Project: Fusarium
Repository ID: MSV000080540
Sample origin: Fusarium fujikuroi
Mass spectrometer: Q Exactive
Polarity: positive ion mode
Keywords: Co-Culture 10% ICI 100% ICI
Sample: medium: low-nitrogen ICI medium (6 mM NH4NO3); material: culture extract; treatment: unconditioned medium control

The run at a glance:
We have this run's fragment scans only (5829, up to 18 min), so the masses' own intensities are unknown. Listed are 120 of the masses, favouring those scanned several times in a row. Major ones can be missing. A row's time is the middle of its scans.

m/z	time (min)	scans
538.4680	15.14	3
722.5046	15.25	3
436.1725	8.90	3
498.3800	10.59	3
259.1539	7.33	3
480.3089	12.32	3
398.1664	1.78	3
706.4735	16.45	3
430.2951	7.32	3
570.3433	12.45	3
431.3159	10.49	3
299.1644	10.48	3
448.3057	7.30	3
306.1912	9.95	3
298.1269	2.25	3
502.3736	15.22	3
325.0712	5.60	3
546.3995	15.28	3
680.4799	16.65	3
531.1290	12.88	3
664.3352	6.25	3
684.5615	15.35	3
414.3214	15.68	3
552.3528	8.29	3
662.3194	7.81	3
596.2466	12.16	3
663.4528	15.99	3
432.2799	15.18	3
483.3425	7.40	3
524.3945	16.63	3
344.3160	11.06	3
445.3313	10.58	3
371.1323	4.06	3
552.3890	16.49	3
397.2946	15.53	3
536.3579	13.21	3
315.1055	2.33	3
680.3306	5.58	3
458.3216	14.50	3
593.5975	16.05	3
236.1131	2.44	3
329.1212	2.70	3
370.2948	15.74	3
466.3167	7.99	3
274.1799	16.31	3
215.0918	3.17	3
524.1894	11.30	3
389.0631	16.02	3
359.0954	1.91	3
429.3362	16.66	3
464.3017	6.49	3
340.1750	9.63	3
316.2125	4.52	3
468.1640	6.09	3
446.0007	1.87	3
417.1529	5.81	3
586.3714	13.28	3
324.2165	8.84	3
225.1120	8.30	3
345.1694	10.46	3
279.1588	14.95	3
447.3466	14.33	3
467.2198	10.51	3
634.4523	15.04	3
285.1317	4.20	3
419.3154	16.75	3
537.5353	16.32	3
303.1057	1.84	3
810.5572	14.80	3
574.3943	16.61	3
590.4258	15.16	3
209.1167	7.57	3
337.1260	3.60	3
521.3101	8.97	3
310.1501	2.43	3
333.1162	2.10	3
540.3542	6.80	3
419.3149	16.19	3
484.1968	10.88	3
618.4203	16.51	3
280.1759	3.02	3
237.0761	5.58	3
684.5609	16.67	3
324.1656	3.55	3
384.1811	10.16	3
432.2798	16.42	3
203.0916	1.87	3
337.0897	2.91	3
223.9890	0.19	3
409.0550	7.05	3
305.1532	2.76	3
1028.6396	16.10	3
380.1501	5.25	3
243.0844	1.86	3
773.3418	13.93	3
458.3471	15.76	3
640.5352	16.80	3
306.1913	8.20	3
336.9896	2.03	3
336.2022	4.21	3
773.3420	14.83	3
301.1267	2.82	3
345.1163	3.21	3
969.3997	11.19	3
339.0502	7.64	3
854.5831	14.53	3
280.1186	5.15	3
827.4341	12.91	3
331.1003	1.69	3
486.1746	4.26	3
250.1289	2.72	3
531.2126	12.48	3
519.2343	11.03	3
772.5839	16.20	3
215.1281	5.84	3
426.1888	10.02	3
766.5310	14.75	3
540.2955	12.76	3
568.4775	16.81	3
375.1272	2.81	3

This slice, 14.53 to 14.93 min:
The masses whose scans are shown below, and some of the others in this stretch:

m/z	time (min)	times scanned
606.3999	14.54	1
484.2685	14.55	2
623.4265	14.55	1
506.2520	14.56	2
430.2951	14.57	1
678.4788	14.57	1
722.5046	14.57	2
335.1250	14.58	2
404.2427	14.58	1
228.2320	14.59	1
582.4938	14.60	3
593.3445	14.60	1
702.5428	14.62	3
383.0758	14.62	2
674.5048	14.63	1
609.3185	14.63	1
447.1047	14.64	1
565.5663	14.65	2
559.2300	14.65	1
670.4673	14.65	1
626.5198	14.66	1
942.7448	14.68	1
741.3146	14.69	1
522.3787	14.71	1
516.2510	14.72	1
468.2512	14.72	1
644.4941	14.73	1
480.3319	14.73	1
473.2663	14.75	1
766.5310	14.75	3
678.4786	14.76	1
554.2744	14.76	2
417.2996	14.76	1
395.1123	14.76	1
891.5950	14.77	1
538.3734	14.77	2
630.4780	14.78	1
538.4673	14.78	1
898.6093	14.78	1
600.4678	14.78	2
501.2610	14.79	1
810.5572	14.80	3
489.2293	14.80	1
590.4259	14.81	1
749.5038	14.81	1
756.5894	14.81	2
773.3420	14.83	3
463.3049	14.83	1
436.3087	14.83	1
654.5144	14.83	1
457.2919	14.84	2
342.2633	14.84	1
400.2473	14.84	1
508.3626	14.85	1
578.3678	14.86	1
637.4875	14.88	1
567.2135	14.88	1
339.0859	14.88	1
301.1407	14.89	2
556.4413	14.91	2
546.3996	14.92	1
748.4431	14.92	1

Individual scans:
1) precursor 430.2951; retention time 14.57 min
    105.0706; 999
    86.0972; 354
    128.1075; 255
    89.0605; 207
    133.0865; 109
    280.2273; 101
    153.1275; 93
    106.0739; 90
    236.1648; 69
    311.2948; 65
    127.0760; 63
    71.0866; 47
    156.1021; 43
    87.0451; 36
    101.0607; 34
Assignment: Ion formula probably C26H40NO4+.
Peak formulas, by exact mass: 71.0866 = C5H11+; 86.0972 = C5H12N+; 105.0706 = C8H9+; 127.0760 = C7H11O2+; 128.1075 = C7H14NO+; 153.1275 = C10H17O+; 156.1021 = C8H14NO2+; 236.1648 = C14H22NO2+ (C12H18O2 lost); 280.2273 = C17H30NO2+ (C9H10O2 lost)

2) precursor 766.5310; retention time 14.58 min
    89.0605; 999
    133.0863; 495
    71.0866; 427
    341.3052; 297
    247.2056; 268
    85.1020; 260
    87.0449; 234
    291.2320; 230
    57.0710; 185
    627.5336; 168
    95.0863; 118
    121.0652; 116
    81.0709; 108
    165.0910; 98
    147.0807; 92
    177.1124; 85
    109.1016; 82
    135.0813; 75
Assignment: Tentatively CCCCCCCCCc1ccc(OCCOCCOCCOCCOCCOCCOCCOCCOCCOCCOCCOCCO)cc1 or a related isomer (C39H72O13, [M+NH4]+). Likely class: Phenol ethers.
Candidates for C39H72O13 [M+NH4]+, with the chance of each: CCCCCCCCCc1ccc(OCCOCCOCCOCCOCCOCCOCCOCCOCCOCCOCCOCCO)cc1: 0.34; CCCCCCC(C)(C)c1ccc(OCCOCCOCCOCCOCCOCCOCCOCCOCCOCCOCCOCCO)cc1: 0.10; CCC(C)CCC(CC)c1ccc(OCCOCCOCCOCCOCCOCCOCCOCCOCCOCCOCCOCCO)cc1: 0.06; CCCCC(CCCC)c1ccc(OCCOCCOCCOCCOCCOCCOCCOCCOCCOCCOCCOCCO)cc1: 0.03; something else: 0.47
Peak formulas, by exact mass: 57.0710 = C4H9+; 71.0866 = C5H11+; 81.0709 = C6H9+; 85.1020 = C6H13+; 87.0449 = C4H7O2+; 89.0605 = C4H9O2+; 95.0863 = C7H11+; 109.1016 = C8H13+; 121.0652 = C8H9O+; 133.0863 = C6H13O3+; 135.0813 = C9H11O+; 147.0807 = C10H11O+; 165.0910 = C10H13O2+; 177.1124 = C8H17O4+; 247.2056 = C17H27O+; 291.2320 = C19H31O2+; 341.3052 = C21H41O3+

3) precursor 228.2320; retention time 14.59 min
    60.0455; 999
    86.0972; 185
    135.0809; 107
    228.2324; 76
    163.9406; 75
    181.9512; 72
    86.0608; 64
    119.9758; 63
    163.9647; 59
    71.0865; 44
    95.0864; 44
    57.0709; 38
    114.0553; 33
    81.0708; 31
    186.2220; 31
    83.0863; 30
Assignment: Likely formula C14H29NO ([M+H]+, ion C14H30NO+).
Peak formulas, by exact mass: 60.0455 = C2H6NO+ (C12H24 lost); 71.0865 = C5H11+ (C9H19NO lost); 86.0608 = C4H8NO+ (C10H22 lost); 86.0972 = C5H12N+ (C9H18O lost); 95.0864 = C7H11+; 228.2324 = C14H30NO+ (precursor)

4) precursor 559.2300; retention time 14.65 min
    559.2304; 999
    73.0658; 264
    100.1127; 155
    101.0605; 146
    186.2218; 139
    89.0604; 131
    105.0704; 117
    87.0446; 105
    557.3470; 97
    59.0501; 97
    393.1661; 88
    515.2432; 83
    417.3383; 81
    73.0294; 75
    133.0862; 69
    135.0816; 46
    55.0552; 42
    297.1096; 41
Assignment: Losses from the precursor: CO2 to 515.2432. Fragments with one fitting formula: 135.0816 C9H11O+, 105.0704 C8H9+, 101.0605 C5H9O2+, 100.1127 C6H14N+, 89.0604 C4H9O2+, 87.0446 C4H7O2+, 73.0658 C4H9O+, 73.0294 C3H5O2+, 59.0501 C3H7O+, 55.0552 C4H7+.

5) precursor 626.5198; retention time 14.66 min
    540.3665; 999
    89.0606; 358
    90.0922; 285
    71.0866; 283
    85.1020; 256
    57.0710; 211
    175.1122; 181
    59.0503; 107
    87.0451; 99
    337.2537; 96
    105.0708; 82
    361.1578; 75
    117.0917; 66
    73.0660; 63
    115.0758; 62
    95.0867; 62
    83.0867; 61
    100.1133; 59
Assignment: Fragments with one fitting formula: 117.0917 C6H13O2+, 115.0758 C6H11O2+, 105.0708 C8H9+, 90.0922 C4H12NO+, 89.0606 C4H9O2+, 87.0451 C4H7O2+, 85.1020 C6H13+.

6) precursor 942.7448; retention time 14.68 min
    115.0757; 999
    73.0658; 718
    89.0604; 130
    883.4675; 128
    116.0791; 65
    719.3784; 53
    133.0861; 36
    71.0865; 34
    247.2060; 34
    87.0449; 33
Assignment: Fragments with one fitting formula: 115.0757 C6H11O2+, 89.0604 C4H9O2+, 73.0658 C4H9O+.

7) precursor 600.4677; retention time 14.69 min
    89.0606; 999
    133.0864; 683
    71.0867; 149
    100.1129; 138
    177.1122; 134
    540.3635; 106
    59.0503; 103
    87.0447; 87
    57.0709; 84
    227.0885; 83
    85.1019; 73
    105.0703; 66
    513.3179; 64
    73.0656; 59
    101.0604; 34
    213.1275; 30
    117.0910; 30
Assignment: The ion is C30H66NO10+.
Peak formulas, by exact mass: 57.0709 = C4H9+; 59.0503 = C3H7O+; 71.0867 = C5H11+; 73.0656 = C4H9O+; 85.1019 = C6H13+; 87.0447 = C4H7O2+; 89.0606 = C4H9O2+; 105.0703 = C8H9+; 133.0864 = C6H13O3+; 177.1122 = C8H17O4+

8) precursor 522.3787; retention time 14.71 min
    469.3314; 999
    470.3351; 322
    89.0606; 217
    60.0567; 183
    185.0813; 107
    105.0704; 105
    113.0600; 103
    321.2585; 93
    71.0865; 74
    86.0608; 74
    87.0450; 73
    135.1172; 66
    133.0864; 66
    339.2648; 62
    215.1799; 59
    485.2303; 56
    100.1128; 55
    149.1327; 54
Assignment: Likely formula C30H48O6 ([M+NH4]+, ion C30H52NO6+).
Peak formulas, by exact mass: 71.0865 = C5H11+; 87.0450 = C4H7O2+; 105.0704 = C8H9+; 113.0600 = C6H9O2+; 135.1172 = C10H15+; 149.1327 = C11H17+; 185.0813 = C9H13O4+; 215.1799 = C16H23+; 469.3314 = C30H45O4+ (2 H2O + NH3 lost)

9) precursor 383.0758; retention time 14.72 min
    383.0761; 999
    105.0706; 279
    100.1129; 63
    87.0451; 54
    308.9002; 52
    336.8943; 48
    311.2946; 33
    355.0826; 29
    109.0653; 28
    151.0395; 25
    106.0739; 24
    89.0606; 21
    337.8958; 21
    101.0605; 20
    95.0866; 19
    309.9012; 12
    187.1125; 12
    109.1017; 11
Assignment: Losses from the precursor: CO to 355.0826. Fragments with one fitting formula: 109.0653 C7H9O+, 105.0706 C8H9+, 101.0605 C5H9O2+, 100.1129 C6H14N+, 95.0866 C7H11+, 89.0606 C4H9O2+, 87.0451 C4H7O2+.

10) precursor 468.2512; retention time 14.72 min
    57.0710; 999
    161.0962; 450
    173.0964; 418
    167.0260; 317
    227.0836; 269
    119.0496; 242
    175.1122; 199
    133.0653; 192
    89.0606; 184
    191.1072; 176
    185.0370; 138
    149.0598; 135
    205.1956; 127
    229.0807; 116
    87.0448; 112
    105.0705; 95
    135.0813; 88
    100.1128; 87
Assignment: Likely formula C25H35ClO5 ([M+NH4]+, ion C25H39ClNO5+). Likely class: Benzene and substituted derivatives.
Candidates for C25H35ClO5 [M+NH4]+, with the chance of each: CCCCOCC(O)COc1ccc(C(C)(C)c2ccc(OCC(O)CCl)cc2)cc1: 0.12; CC(C)(C)OCC(O)COc1ccc(C(C)(C)c2ccc(OCC(O)CCl)cc2)cc1: 0.04; something else: 0.84
Peak formulas, by exact mass: 57.0710 = C4H9+; 87.0448 = C4H7O2+; 105.0705 = C8H9+; 119.0496 = C8H7O+; 133.0653 = C9H9O+; 135.0813 = C9H11O+; 149.0598 = C9H9O2+; 161.0962 = C11H13O+; 167.0260 = C9H8ClO+; 173.0964 = C12H13O+; 175.1122 = C12H15O+; 185.0370 = C9H10ClO2+; 191.1072 = C12H15O2+; 205.1956 = C15H25+; 227.0836 = C12H16ClO2+

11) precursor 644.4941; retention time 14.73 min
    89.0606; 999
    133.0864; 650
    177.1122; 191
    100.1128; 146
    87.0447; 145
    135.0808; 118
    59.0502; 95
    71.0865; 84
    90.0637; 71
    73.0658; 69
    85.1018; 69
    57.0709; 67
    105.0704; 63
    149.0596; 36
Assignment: Tentatively CCCCCCCCCCCCOCCOCCOCCOCCOCCOCCOCCOCCOCCOCCO or a related isomer (C32H66O11, [M+NH4]+).
Peak formulas, by exact mass: 57.0709 = C4H9+; 59.0502 = C3H7O+; 71.0865 = C5H11+; 73.0658 = C4H9O+; 85.1018 = C6H13+; 87.0447 = C4H7O2+; 89.0606 = C4H9O2+; 105.0704 = C8H9+; 133.0864 = C6H13O3+; 135.0808 = C9H11O+; 177.1122 = C8H17O4+

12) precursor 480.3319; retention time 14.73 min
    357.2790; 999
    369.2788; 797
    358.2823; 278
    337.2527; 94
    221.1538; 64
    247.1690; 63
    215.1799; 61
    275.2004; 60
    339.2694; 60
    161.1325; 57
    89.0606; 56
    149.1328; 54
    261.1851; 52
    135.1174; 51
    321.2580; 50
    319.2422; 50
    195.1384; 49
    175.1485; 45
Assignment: Ion formula probably C27H46NO6+.
Peak formulas, by exact mass: 135.1174 = C10H15+; 149.1328 = C11H17+; 161.1325 = C12H17+; 175.1485 = C13H19+; 195.1384 = C12H19O2+; 215.1799 = C16H23+; 221.1538 = C14H21O2+; 247.1690 = C16H23O2+; 261.1851 = C17H25O2+; 275.2004 = C18H27O2+; 319.2422 = C24H31+; 321.2580 = C24H33+; 337.2527 = C24H33O+; 339.2694 = C24H35O+; 357.2790 = C24H37O2+ (C3H9NO4 lost); 369.2788 = C25H37O2+

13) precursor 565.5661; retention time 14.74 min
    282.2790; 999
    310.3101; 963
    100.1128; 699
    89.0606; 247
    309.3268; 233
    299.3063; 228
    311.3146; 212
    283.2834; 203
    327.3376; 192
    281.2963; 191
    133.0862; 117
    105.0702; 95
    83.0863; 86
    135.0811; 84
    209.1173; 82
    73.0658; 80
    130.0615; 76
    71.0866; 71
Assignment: Tentatively N-[2-(hexadecanoylamino)ethyl]octadecanamide, CCCCCCCCCCCCCCCCCC(=O)NCCNC(=O)CCCCCCCCCCCCCCC or a related isomer (C36H72N2O2, [M+H]+).
Peak formulas, by exact mass: 71.0866 = C5H11+; 73.0658 = C4H9O+; 83.0863 = C6H11+; 100.1128 = C6H14N+; 105.0702 = C8H9+; 135.0811 = C9H11O+; 281.2963 = C18H37N2+; 282.2790 = C18H36NO+; 299.3063 = C18H39N2O+; 309.3268 = C20H41N2+; 310.3101 = C20H40NO+; 327.3376 = C20H43N2O+

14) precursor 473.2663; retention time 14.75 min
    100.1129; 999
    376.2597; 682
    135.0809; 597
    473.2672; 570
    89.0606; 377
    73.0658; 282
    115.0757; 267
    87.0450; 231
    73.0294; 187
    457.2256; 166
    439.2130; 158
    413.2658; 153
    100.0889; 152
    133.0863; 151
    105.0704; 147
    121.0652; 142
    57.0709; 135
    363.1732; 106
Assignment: Fragments with one fitting formula: 135.0809 C9H11O+, 133.0863 C6H13O3+, 121.0652 C8H9O+, 115.0757 C6H11O2+, 105.0704 C8H9+, 100.1129 C6H14N+, 89.0606 C4H9O2+, 87.0450 C4H7O2+, 73.0658 C4H9O+, 73.0294 C3H5O2+.

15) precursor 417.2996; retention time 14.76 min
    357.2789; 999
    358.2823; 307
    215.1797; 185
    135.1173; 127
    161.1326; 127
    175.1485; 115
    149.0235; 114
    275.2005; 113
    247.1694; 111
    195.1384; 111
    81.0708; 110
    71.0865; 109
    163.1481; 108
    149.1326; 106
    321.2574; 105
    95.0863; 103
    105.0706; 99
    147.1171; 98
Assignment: Ion formula probably C26H41O4+. Likely class: Steroids and steroid derivatives.
Peak formulas, by exact mass: 71.0865 = C5H11+; 81.0708 = C6H9+; 95.0863 = C7H11+; 105.0706 = C8H9+; 135.1173 = C10H15+; 147.1171 = C11H15+; 149.0235 = C8H5O3+; 149.1326 = C11H17+; 161.1326 = C12H17+; 163.1481 = C12H19+; 175.1485 = C13H19+; 195.1384 = C12H19O2+; 215.1797 = C16H23+; 247.1694 = C16H23O2+ (C10H18O2 lost); 275.2005 = C18H27O2+ (C8H14O2 lost); 321.2574 = C24H33+; 357.2789 = C24H37O2+ (C2H4O2 lost)

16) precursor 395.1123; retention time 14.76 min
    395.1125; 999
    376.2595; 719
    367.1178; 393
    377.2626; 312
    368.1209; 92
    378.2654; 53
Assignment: Ion formula probably C22H19O7+.

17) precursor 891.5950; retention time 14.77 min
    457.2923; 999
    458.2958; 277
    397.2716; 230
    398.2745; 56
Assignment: The ion is C52H84NaO10+.
Peak formulas, by exact mass: 397.2716 = C24H38NaO3+

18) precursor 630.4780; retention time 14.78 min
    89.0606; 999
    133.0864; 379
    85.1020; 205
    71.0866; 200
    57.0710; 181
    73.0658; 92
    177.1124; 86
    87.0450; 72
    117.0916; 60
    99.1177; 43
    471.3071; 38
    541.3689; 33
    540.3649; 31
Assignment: Tentatively CCCCCCCCCCCOCCOCCOCCOCCOCCOCCOCCOCCOCCOCCO or a related isomer (C31H64O11, [M+NH4]+). Likely class: Organooxygen compounds.
Peak formulas, by exact mass: 57.0710 = C4H9+; 71.0866 = C5H11+; 73.0658 = C4H9O+; 85.1020 = C6H13+; 87.0450 = C4H7O2+; 89.0606 = C4H9O2+; 99.1177 = C7H15+; 117.0916 = C6H13O2+; 133.0864 = C6H13O3+; 177.1124 = C8H17O4+

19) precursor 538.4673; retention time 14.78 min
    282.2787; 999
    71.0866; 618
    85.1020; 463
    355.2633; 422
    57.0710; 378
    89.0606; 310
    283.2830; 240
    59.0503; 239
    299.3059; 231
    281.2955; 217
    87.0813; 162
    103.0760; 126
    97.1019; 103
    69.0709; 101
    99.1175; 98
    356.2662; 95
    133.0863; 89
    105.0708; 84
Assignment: The ion is C29H64NO7+.
Peak formulas, by exact mass: 57.0710 = C4H9+; 59.0503 = C3H7O+; 69.0709 = C5H9+; 71.0866 = C5H11+; 85.1020 = C6H13+; 87.0813 = C5H11O+; 97.1019 = C7H13+; 99.1175 = C7H15+; 103.0760 = C5H11O2+; 105.0708 = C8H9+; 282.2787 = C18H36NO+

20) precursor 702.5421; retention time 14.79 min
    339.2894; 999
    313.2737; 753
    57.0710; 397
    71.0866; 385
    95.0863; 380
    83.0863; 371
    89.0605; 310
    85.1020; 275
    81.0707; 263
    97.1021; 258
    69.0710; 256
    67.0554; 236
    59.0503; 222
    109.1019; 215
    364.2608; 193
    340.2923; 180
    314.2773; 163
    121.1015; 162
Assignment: The ion is C39H77NO7P+.
Peak formulas, by exact mass: 57.0710 = C4H9+; 59.0503 = C3H7O+; 67.0554 = C5H7+; 69.0710 = C5H9+; 71.0866 = C5H11+; 81.0707 = C6H9+; 83.0863 = C6H11+; 85.1020 = C6H13+; 95.0863 = C7H11+; 97.1021 = C7H13+; 109.1019 = C8H13+; 121.1015 = C9H13+; 313.2737 = C19H37O3+; 339.2894 = C21H39O3+; 364.2608 = C18H39NO4P+

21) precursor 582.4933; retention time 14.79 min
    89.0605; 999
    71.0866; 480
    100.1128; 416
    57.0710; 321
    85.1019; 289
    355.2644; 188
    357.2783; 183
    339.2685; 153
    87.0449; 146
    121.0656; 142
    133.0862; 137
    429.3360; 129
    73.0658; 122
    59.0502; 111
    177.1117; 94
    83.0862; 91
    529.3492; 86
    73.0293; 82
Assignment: Ion formula probably C31H68NO8+.
Peak formulas, by exact mass: 57.0710 = C4H9+; 59.0502 = C3H7O+; 71.0866 = C5H11+; 73.0293 = C3H5O2+; 73.0658 = C4H9O+; 83.0862 = C6H11+; 85.1019 = C6H13+; 87.0449 = C4H7O2+; 121.0656 = C8H9O+

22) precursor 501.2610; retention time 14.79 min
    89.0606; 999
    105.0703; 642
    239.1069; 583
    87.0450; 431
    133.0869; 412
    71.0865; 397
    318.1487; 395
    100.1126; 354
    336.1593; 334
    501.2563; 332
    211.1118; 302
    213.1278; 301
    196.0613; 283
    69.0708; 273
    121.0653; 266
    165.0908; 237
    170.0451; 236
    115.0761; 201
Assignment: Ion formula probably C27H42KO6+. Another ion of the same compound would help confirm this.
Peak formulas, by exact mass: 69.0708 = C5H9+; 71.0865 = C5H11+; 87.0450 = C4H7O2+; 105.0703 = C8H9+; 115.0761 = C6H11O2+; 121.0653 = C8H9O+; 165.0908 = C10H13O2+; 211.1118 = C15H15O+; 213.1278 = C15H17O+; 239.1069 = C16H15O2+; 318.1487 = C18H22O5+•; 336.1593 = C18H24O6+•

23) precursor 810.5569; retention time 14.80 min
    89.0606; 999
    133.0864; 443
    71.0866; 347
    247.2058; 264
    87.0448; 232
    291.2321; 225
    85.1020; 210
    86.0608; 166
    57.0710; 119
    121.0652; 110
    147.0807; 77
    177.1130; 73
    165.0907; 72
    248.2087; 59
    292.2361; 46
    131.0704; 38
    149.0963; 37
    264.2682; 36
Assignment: Tentatively CCCCCCCCCc1ccc(OCCOCCOCCOCCOCCOCCOCCOCCOCCOCCOCCOCCOCCO)cc1 or a related isomer (C41H76O14, [M+NH4]+).
Candidates for C41H76O14 [M+NH4]+, with the chance of each: CCCCCCCCCc1ccc(OCCOCCOCCOCCOCCOCCOCCOCCOCCOCCOCCOCCOCCO)cc1: 0.23; CCCCCCC(C)(C)c1ccc(OCCOCCOCCOCCOCCOCCOCCOCCOCCOCCOCCOCCOCCO)cc1: 0.05; CCC(C)CCC(CC)c1ccc(OCCOCCOCCOCCOCCOCCOCCOCCOCCOCCOCCOCCOCCO)cc1: 0.05; CCCCCC(C)(CC)c1ccc(OCCOCCOCCOCCOCCOCCOCCOCCOCCOCCOCCOCCOCCO)cc1: 0.03; something else: 0.64
Peak formulas, by exact mass: 57.0710 = C4H9+; 71.0866 = C5H11+; 85.1020 = C6H13+; 87.0448 = C4H7O2+; 89.0606 = C4H9O2+; 121.0652 = C8H9O+; 133.0864 = C6H13O3+; 147.0807 = C10H11O+; 165.0907 = C10H13O2+; 177.1130 = C8H17O4+; 247.2058 = C17H27O+; 291.2321 = C19H31O2+

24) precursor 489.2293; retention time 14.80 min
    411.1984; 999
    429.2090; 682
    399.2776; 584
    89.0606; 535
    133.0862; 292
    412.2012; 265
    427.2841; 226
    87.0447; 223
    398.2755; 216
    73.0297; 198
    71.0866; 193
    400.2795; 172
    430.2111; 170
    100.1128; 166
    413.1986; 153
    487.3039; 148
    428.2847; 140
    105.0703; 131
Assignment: Losses from the precursor: C2H4O2 to 429.2090. Fragments with one fitting formula: 105.0703 C8H9+, 100.1128 C6H14N+, 89.0606 C4H9O2+, 87.0447 C4H7O2+.

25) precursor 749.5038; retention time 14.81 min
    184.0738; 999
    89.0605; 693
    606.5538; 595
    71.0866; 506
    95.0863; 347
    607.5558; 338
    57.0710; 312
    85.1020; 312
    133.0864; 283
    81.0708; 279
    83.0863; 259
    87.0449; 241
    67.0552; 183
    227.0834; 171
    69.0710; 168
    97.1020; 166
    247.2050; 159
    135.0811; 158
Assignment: This mass peaks at the same time as that of scan 2, and the two masses fit one molecule, C39H72O13, as [M+NH4]+ there and [M+H]+ here. Going by this scan only: Fragments with one fitting formula: 135.0811 C9H11O+, 133.0864 C6H13O3+, 97.1020 C7H13+, 95.0863 C7H11+, 89.0605 C4H9O2+, 87.0449 C4H7O2+, 85.1020 C6H13+, 83.0863 C6H11+, 81.0708 C6H9+, 67.0552 C5H7+.

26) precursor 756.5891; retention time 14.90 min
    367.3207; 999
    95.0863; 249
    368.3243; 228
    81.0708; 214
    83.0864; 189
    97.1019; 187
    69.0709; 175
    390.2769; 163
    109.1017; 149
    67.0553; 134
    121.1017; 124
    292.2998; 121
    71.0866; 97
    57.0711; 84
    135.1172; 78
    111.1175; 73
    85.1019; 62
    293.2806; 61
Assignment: Likely formula C43H82NO7P ([M+H]+, ion C43H83NO7P+).
Peak formulas, by exact mass: 67.0553 = C5H7+; 69.0709 = C5H9+; 71.0866 = C5H11+; 81.0708 = C6H9+; 83.0864 = C6H11+; 85.1019 = C6H13+; 95.0863 = C7H11+; 97.1019 = C7H13+; 109.1017 = C8H13+; 111.1175 = C8H15+; 121.1017 = C9H13+; 135.1172 = C10H15+; 292.2998 = C20H38N+; 367.3207 = C23H43O3+; 390.2769 = C20H41NO4P+

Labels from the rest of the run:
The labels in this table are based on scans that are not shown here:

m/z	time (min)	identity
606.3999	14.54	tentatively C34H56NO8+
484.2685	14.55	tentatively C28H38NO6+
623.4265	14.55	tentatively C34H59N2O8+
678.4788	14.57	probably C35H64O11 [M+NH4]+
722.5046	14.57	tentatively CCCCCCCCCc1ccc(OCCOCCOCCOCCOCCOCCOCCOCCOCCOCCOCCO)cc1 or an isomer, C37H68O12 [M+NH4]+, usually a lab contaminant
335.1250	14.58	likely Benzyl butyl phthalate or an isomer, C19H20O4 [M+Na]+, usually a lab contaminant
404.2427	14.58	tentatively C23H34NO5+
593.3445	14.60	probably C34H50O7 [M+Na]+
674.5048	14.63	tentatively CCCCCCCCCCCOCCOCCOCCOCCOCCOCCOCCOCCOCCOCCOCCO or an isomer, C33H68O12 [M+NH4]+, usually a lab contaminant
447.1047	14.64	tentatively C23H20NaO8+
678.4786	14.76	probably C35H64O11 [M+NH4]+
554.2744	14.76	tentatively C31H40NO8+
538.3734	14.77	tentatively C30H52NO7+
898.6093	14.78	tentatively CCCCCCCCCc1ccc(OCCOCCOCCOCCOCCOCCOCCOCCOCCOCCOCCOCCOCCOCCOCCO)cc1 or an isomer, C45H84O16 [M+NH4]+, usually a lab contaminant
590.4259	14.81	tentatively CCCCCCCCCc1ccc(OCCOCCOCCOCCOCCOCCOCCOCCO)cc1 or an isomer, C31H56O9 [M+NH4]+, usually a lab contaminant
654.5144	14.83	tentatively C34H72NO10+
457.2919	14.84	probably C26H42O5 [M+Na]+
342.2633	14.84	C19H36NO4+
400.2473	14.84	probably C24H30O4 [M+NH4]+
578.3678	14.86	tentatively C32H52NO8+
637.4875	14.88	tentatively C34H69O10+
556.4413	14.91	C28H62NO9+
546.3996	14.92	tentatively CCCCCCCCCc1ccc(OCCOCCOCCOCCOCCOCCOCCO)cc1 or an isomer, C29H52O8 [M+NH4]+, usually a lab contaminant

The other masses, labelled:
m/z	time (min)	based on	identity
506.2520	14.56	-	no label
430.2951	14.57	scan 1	tentatively C26H40NO4+
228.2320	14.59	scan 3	probably C14H29NO [M+H]+
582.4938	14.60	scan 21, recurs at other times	tentatively C31H68NO8+ (perhaps background, or a peak's tail)
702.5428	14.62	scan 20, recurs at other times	C39H77NO7P+ (perhaps background, or a peak's tail)
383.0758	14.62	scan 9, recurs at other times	no label (perhaps background, or a peak's tail)
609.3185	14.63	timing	probably [M+K]+ of the molecule that gives 593.3445 (C34H50O7)
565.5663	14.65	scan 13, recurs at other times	tentatively N-[2-(hexadecanoylamino)ethyl]octadecanamide or an isomer, C36H72N2O2 [M+H]+, usually a lab contaminant (perhaps background, or a peak's tail)
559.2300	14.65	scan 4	no label
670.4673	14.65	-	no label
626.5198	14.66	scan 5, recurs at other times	no label (perhaps background, or a peak's tail)
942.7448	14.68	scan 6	no label
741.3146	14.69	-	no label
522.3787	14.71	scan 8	probably C30H48O6 [M+NH4]+
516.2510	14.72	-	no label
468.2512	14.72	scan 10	probably C25H35ClO5 [M+NH4]+
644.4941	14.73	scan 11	tentatively CCCCCCCCCCCCOCCOCCOCCOCCOCCOCCOCCOCCOCCOCCO or an isomer, C32H66O11 [M+NH4]+, usually a lab contaminant
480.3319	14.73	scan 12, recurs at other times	tentatively C27H46NO6+ (perhaps background, or a peak's tail)
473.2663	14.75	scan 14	no label
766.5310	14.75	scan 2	tentatively CCCCCCCCCc1ccc(OCCOCCOCCOCCOCCOCCOCCOCCOCCOCCOCCOCCO)cc1 or an isomer, C39H72O13 [M+NH4]+, usually a lab contaminant
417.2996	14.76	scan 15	tentatively C26H41O4+
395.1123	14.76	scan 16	tentatively C22H19O7+
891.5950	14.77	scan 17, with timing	probably [2M+Na]+ of the molecule that gives 457.2919 (C26H42O5)
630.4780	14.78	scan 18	tentatively CCCCCCCCCCCOCCOCCOCCOCCOCCOCCOCCOCCOCCOCCO or an isomer, C31H64O11 [M+NH4]+, usually a lab contaminant
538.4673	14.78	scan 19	C29H64NO7+
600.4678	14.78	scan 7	C30H66NO10+
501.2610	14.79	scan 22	tentatively C27H42KO6+
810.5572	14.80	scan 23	tentatively CCCCCCCCCc1ccc(OCCOCCOCCOCCOCCOCCOCCOCCOCCOCCOCCOCCOCCO)cc1 or an isomer, C41H76O14 [M+NH4]+, usually a lab contaminant
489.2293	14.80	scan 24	no label
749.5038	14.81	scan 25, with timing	probably [M+H]+ of the molecule that gives 766.5310 (C39H72O13), usually a lab contaminant
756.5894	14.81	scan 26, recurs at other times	probably C43H82NO7P [M+H]+ (perhaps background, or a peak's tail)
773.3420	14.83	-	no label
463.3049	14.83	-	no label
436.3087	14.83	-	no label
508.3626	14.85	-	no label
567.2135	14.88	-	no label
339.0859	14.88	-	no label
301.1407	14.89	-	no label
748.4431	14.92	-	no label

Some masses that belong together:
- At 14.60 min, 2 masses probably come from one molecule, C34H50O7: 593.3445 [M+Na]+ and 609.3185 [M+K]+.
- At 14.75 min, 2 masses probably come from one molecule, tentatively CCCCCCCCCc1ccc(OCCOCCOCCOCCOCCOCCOCCOCCOCCOCCOCCOCCO)cc1 or an isomer (C39H72O13), usually a lab contaminant: 766.5310 [M+NH4]+ and 749.5038 [M+H]+.
- At 14.84 min, 2 masses probably come from one molecule, C26H42O5: 457.2919 [M+Na]+ and 891.5950 [2M+Na]+.